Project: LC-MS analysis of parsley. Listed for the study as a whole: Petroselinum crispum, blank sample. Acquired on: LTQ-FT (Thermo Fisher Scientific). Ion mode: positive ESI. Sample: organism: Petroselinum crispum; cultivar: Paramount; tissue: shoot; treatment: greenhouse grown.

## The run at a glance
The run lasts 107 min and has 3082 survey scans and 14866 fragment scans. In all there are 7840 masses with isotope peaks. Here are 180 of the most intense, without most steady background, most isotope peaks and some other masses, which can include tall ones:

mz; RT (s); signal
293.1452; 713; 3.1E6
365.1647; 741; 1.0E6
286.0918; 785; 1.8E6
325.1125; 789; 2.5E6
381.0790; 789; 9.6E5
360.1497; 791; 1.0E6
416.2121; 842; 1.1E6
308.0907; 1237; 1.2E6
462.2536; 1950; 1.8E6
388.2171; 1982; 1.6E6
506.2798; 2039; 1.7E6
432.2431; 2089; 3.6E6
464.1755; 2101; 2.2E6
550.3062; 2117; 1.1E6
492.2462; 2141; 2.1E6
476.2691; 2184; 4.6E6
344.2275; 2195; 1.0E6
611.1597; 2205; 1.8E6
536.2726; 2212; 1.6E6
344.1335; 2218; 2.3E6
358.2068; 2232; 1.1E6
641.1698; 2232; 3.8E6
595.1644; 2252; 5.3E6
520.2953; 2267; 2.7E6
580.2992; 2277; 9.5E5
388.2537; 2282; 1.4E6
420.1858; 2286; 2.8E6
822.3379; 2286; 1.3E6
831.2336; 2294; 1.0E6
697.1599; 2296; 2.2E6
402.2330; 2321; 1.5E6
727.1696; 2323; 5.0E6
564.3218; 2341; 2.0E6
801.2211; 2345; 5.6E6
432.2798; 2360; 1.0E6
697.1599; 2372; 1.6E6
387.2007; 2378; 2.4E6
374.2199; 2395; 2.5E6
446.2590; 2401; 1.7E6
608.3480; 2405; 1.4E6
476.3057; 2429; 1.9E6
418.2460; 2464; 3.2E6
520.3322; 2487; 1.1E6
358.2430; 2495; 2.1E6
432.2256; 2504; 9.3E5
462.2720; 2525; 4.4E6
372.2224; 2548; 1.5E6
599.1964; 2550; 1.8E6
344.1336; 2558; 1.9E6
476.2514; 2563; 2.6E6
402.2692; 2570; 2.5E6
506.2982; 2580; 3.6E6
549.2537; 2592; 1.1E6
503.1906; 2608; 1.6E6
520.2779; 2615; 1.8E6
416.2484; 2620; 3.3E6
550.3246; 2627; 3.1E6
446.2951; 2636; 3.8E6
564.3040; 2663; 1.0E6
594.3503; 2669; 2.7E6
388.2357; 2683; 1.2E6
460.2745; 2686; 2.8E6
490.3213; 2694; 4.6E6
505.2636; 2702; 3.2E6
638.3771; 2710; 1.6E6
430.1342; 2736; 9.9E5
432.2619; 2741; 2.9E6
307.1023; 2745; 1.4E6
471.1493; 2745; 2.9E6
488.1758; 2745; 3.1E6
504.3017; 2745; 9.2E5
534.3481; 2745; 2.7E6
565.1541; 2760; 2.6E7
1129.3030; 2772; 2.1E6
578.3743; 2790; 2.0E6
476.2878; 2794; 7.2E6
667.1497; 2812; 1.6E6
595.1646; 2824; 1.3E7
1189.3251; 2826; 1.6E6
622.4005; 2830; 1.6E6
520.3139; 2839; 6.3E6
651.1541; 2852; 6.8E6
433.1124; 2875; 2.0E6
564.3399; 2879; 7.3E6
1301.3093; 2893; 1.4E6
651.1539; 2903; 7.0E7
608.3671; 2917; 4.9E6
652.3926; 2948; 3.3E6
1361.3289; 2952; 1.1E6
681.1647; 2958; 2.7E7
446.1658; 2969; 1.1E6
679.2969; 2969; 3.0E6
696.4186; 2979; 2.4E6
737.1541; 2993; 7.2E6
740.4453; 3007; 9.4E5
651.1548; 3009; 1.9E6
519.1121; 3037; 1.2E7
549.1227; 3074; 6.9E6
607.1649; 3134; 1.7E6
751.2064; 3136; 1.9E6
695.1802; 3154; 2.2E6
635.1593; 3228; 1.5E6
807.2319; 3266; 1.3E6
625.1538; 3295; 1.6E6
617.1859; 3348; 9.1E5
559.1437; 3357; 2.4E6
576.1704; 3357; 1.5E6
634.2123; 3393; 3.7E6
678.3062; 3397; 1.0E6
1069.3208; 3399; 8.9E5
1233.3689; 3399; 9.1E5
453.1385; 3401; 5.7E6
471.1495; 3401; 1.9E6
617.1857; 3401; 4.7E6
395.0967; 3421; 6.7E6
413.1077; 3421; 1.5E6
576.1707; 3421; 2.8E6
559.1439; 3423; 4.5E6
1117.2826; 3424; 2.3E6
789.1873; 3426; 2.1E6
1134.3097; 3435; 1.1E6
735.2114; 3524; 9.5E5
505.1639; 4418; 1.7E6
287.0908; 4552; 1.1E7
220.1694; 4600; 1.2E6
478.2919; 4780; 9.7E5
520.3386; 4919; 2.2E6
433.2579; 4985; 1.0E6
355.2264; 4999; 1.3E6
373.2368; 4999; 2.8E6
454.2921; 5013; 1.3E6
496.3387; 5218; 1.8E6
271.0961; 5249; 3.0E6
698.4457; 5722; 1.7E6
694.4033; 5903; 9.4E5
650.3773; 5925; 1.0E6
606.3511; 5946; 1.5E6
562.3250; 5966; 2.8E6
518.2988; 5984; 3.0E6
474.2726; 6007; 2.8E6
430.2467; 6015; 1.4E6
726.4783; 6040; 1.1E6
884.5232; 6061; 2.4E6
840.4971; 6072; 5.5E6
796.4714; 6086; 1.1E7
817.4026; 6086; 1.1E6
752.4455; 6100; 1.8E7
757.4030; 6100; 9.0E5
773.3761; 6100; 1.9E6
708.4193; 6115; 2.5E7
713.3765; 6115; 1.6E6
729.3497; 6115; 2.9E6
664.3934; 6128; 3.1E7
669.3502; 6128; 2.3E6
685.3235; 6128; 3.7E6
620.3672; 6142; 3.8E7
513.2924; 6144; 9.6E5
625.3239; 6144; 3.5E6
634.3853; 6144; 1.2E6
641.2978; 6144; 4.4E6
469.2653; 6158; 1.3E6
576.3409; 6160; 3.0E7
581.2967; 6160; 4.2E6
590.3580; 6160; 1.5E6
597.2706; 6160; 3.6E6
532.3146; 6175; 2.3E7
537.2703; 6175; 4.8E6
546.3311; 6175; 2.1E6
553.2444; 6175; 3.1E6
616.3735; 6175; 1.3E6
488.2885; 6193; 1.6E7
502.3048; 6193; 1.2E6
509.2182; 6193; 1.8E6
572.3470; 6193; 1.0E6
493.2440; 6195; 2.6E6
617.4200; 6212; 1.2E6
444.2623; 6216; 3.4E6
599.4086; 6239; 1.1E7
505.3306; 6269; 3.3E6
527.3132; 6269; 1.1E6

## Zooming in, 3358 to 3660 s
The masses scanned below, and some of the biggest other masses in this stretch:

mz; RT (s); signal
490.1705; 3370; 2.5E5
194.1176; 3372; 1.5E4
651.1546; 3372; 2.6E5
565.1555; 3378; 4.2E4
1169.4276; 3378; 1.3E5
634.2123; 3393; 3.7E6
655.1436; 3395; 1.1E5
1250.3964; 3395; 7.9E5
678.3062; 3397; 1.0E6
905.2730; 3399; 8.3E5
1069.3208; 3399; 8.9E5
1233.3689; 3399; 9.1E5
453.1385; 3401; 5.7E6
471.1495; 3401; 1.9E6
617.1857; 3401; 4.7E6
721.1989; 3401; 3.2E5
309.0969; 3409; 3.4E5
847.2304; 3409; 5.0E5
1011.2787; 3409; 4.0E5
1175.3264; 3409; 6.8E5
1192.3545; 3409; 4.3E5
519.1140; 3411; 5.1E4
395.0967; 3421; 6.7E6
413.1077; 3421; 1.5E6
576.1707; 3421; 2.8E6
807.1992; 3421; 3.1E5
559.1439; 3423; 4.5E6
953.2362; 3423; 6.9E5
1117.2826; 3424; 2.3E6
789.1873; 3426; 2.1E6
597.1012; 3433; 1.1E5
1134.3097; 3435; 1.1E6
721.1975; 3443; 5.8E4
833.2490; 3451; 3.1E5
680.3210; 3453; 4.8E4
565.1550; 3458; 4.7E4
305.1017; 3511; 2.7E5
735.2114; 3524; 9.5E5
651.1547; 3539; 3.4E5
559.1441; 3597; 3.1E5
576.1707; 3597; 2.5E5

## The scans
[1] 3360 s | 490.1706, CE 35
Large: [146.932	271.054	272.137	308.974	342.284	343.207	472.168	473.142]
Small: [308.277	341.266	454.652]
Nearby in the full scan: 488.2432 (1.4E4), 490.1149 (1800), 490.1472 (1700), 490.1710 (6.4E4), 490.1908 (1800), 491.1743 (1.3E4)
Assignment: Candidate ion formulas, none certain: C20H34N3O5P2S+ 0.45. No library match.

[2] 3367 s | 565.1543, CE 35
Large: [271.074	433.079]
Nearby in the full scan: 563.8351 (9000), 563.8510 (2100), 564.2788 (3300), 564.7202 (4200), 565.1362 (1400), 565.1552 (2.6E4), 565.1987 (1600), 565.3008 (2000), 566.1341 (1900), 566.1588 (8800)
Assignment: Candidate ion formulas, none certain: C20H30N4O13P+ 0.13. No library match.

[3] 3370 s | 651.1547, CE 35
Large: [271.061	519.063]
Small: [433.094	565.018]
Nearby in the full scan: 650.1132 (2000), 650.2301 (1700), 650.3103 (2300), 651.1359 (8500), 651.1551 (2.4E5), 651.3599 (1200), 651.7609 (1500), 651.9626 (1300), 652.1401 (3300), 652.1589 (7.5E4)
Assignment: Candidate ion formulas, none certain: C23H32N4O16P+ 0.10. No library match.

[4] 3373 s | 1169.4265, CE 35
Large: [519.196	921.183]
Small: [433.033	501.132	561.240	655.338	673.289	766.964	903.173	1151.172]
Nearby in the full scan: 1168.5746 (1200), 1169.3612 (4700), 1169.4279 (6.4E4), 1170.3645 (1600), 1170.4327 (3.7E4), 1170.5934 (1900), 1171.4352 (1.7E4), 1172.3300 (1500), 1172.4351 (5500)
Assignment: Ion formula probably C54H73O28+.
Annotated peaks:
  519.196 C37H27O3+
  655.338 C26H55O18+
  673.289 C28H49O18+

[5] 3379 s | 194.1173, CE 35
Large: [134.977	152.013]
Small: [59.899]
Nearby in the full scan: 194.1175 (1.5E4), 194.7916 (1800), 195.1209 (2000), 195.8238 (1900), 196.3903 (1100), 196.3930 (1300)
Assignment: Ion formula probably C11H16NO2+. Some main peaks are unassigned, so the spectrum may be mixed.

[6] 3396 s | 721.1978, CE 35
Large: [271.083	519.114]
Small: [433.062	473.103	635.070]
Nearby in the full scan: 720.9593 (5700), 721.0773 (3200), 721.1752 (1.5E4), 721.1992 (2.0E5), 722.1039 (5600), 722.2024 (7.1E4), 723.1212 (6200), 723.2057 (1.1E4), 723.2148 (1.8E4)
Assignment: Candidate ion formulas, none certain: C34H33N4O14+ 0.09. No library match.

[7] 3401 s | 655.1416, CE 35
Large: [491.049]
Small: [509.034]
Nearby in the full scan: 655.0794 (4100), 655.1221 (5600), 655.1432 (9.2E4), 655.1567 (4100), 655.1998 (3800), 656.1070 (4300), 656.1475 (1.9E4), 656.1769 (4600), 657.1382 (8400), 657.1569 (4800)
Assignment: Candidate ion formulas, none certain: C30H27N2O15+ 0.18. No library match.

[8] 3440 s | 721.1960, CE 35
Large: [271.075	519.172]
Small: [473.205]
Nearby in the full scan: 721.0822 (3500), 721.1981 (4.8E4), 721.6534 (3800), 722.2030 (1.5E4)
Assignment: Candidate ion formulas, none certain: C27H38N4O17P+ 0.23. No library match.

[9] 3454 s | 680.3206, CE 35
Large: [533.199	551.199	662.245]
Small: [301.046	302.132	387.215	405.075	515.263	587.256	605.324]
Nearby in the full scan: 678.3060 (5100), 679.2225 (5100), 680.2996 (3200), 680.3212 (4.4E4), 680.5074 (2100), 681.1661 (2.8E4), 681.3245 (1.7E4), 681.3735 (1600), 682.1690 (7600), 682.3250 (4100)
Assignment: Candidate ion formulas, none certain: C33H50N3O10S+ 0.10. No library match.

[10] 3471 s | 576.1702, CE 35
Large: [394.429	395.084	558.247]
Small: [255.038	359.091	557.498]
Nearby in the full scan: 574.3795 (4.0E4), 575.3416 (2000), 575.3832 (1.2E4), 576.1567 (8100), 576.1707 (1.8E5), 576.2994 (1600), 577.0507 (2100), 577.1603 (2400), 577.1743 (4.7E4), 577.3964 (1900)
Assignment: Candidate ion formulas, none certain: C25H31NNaO13+ 0.19. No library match.

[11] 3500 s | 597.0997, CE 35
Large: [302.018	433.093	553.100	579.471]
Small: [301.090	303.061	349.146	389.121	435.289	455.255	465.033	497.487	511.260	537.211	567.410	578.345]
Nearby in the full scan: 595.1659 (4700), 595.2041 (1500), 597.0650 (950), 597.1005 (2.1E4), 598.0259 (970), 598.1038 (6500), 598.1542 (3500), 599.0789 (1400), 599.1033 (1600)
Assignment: Candidate ion formulas, none certain: C28H25N2O9S2+ 0.31. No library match.

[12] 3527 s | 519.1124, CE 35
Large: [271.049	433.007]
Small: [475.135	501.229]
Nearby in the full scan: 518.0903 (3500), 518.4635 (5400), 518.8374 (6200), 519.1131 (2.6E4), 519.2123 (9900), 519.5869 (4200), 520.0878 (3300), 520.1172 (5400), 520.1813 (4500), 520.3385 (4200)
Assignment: Ion formula probably C24H23O13+. This scan alone may not settle the call. Some main peaks are unassigned, so the spectrum may be mixed. The spectrum may be mixed.

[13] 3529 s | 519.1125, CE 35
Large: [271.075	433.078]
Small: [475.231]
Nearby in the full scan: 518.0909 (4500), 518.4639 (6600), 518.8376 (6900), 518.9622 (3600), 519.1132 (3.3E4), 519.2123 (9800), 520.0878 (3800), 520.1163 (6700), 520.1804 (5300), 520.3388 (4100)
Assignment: Ion formula probably C24H23O13+. This scan alone may not settle the call.
Chance of each structure:
  Pelargonidin 3-O-(6-O-malonyl-glucoside), O=C(O)CC(=O)OCC1OC(Oc2cc3c(O)cc(O)cc3[o+]c2-c2ccc(O)cc2)C(O)C(O)C1O as [M]+ (0.08)
  Malonylgenistin, O=C(O)CC(=O)OCC1OC(Oc2cc(O)c3c(=O)c(-c4ccc(O)cc4)coc3c2)C(O)C(O)C1O as [M+H]+ (0.04)
  O=C(O)CC(=O)OCC1OC(Oc2cc(O)c3c(=O)cc(-c4ccc(O)cc4)oc3c2)C(O)C(O)C1O as [M+H]+ (0.03)
  O=C(O)CC(=O)OCC1OC(Oc2cc(O)c3c(=O)c(-c4ccccc4O)coc3c2)C(O)C(O)C1O as [M+H]+ (0.03)
  something else (0.82)
Annotated peaks:
  271.075 C19H11O2+
  433.078 C20H17O11+ loss of C4H6O2

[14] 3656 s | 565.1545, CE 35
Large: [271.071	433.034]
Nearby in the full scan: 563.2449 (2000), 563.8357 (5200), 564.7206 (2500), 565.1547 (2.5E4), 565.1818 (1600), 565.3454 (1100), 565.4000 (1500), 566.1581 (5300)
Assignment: Ion formula probably C26H29O14+. This scan alone may not settle the call. Some main peaks are unassigned, so the spectrum may be mixed.

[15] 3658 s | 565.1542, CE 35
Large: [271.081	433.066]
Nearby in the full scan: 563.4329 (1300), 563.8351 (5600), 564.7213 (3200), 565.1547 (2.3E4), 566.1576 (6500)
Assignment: Ion formula probably C26H29O14+.
Chance of each structure for C26H28O14 [M+H]+:
  CC(=O)OCC1OC(OC2=CC(=O)c3c(O)c(C)c(C)c(O)c3C2=O)C(OC(C)=O)C(OC(C)=O)C1OC(C)=O (0.18)
  CCOC(=O)c1cc2c(OC3OC(COC(C)=O)C(OC(C)=O)C(OC(C)=O)C3OC(C)=O)ccc(C=O)c2o1 (0.03)
  COC(=O)c1c(OC2OC(COC(C)=O)C(OC(C)=O)C(OC(C)=O)C2OC(C)=O)ccc2c(C)cc(=O)oc12 (0.03)
  something else (0.76)
Annotated peaks:
  271.081 C12H15O7+

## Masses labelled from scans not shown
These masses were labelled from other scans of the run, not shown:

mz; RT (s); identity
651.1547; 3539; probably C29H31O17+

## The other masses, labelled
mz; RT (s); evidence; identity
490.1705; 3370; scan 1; unknown
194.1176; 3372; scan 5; tentatively C11H16NO2+ (the spectrum may be mixed)
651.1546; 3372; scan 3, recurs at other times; unknown (perhaps background, or a peak's tail)
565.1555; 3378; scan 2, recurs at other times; unknown (perhaps background, or a peak's tail)
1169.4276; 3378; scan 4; tentatively C54H73O28+
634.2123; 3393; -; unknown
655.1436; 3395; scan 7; unknown
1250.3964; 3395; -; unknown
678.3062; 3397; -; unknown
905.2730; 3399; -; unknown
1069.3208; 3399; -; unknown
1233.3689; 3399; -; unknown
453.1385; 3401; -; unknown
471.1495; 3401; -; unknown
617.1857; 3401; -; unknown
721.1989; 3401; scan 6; unknown
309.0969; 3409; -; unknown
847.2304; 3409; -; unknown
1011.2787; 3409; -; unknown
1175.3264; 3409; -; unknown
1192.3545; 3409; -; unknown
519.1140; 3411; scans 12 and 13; tentatively C24H23O13+ (the spectrum may be mixed)
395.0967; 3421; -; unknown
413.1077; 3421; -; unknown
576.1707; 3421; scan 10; unknown
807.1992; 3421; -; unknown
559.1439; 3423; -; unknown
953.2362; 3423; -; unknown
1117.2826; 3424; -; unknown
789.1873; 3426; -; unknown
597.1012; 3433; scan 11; unknown
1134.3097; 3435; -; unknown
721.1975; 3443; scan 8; unknown
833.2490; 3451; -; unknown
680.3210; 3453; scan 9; unknown
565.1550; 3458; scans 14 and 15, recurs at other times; tentatively C26H29O14+ (the spectrum may be mixed) (perhaps background, or a peak's tail)
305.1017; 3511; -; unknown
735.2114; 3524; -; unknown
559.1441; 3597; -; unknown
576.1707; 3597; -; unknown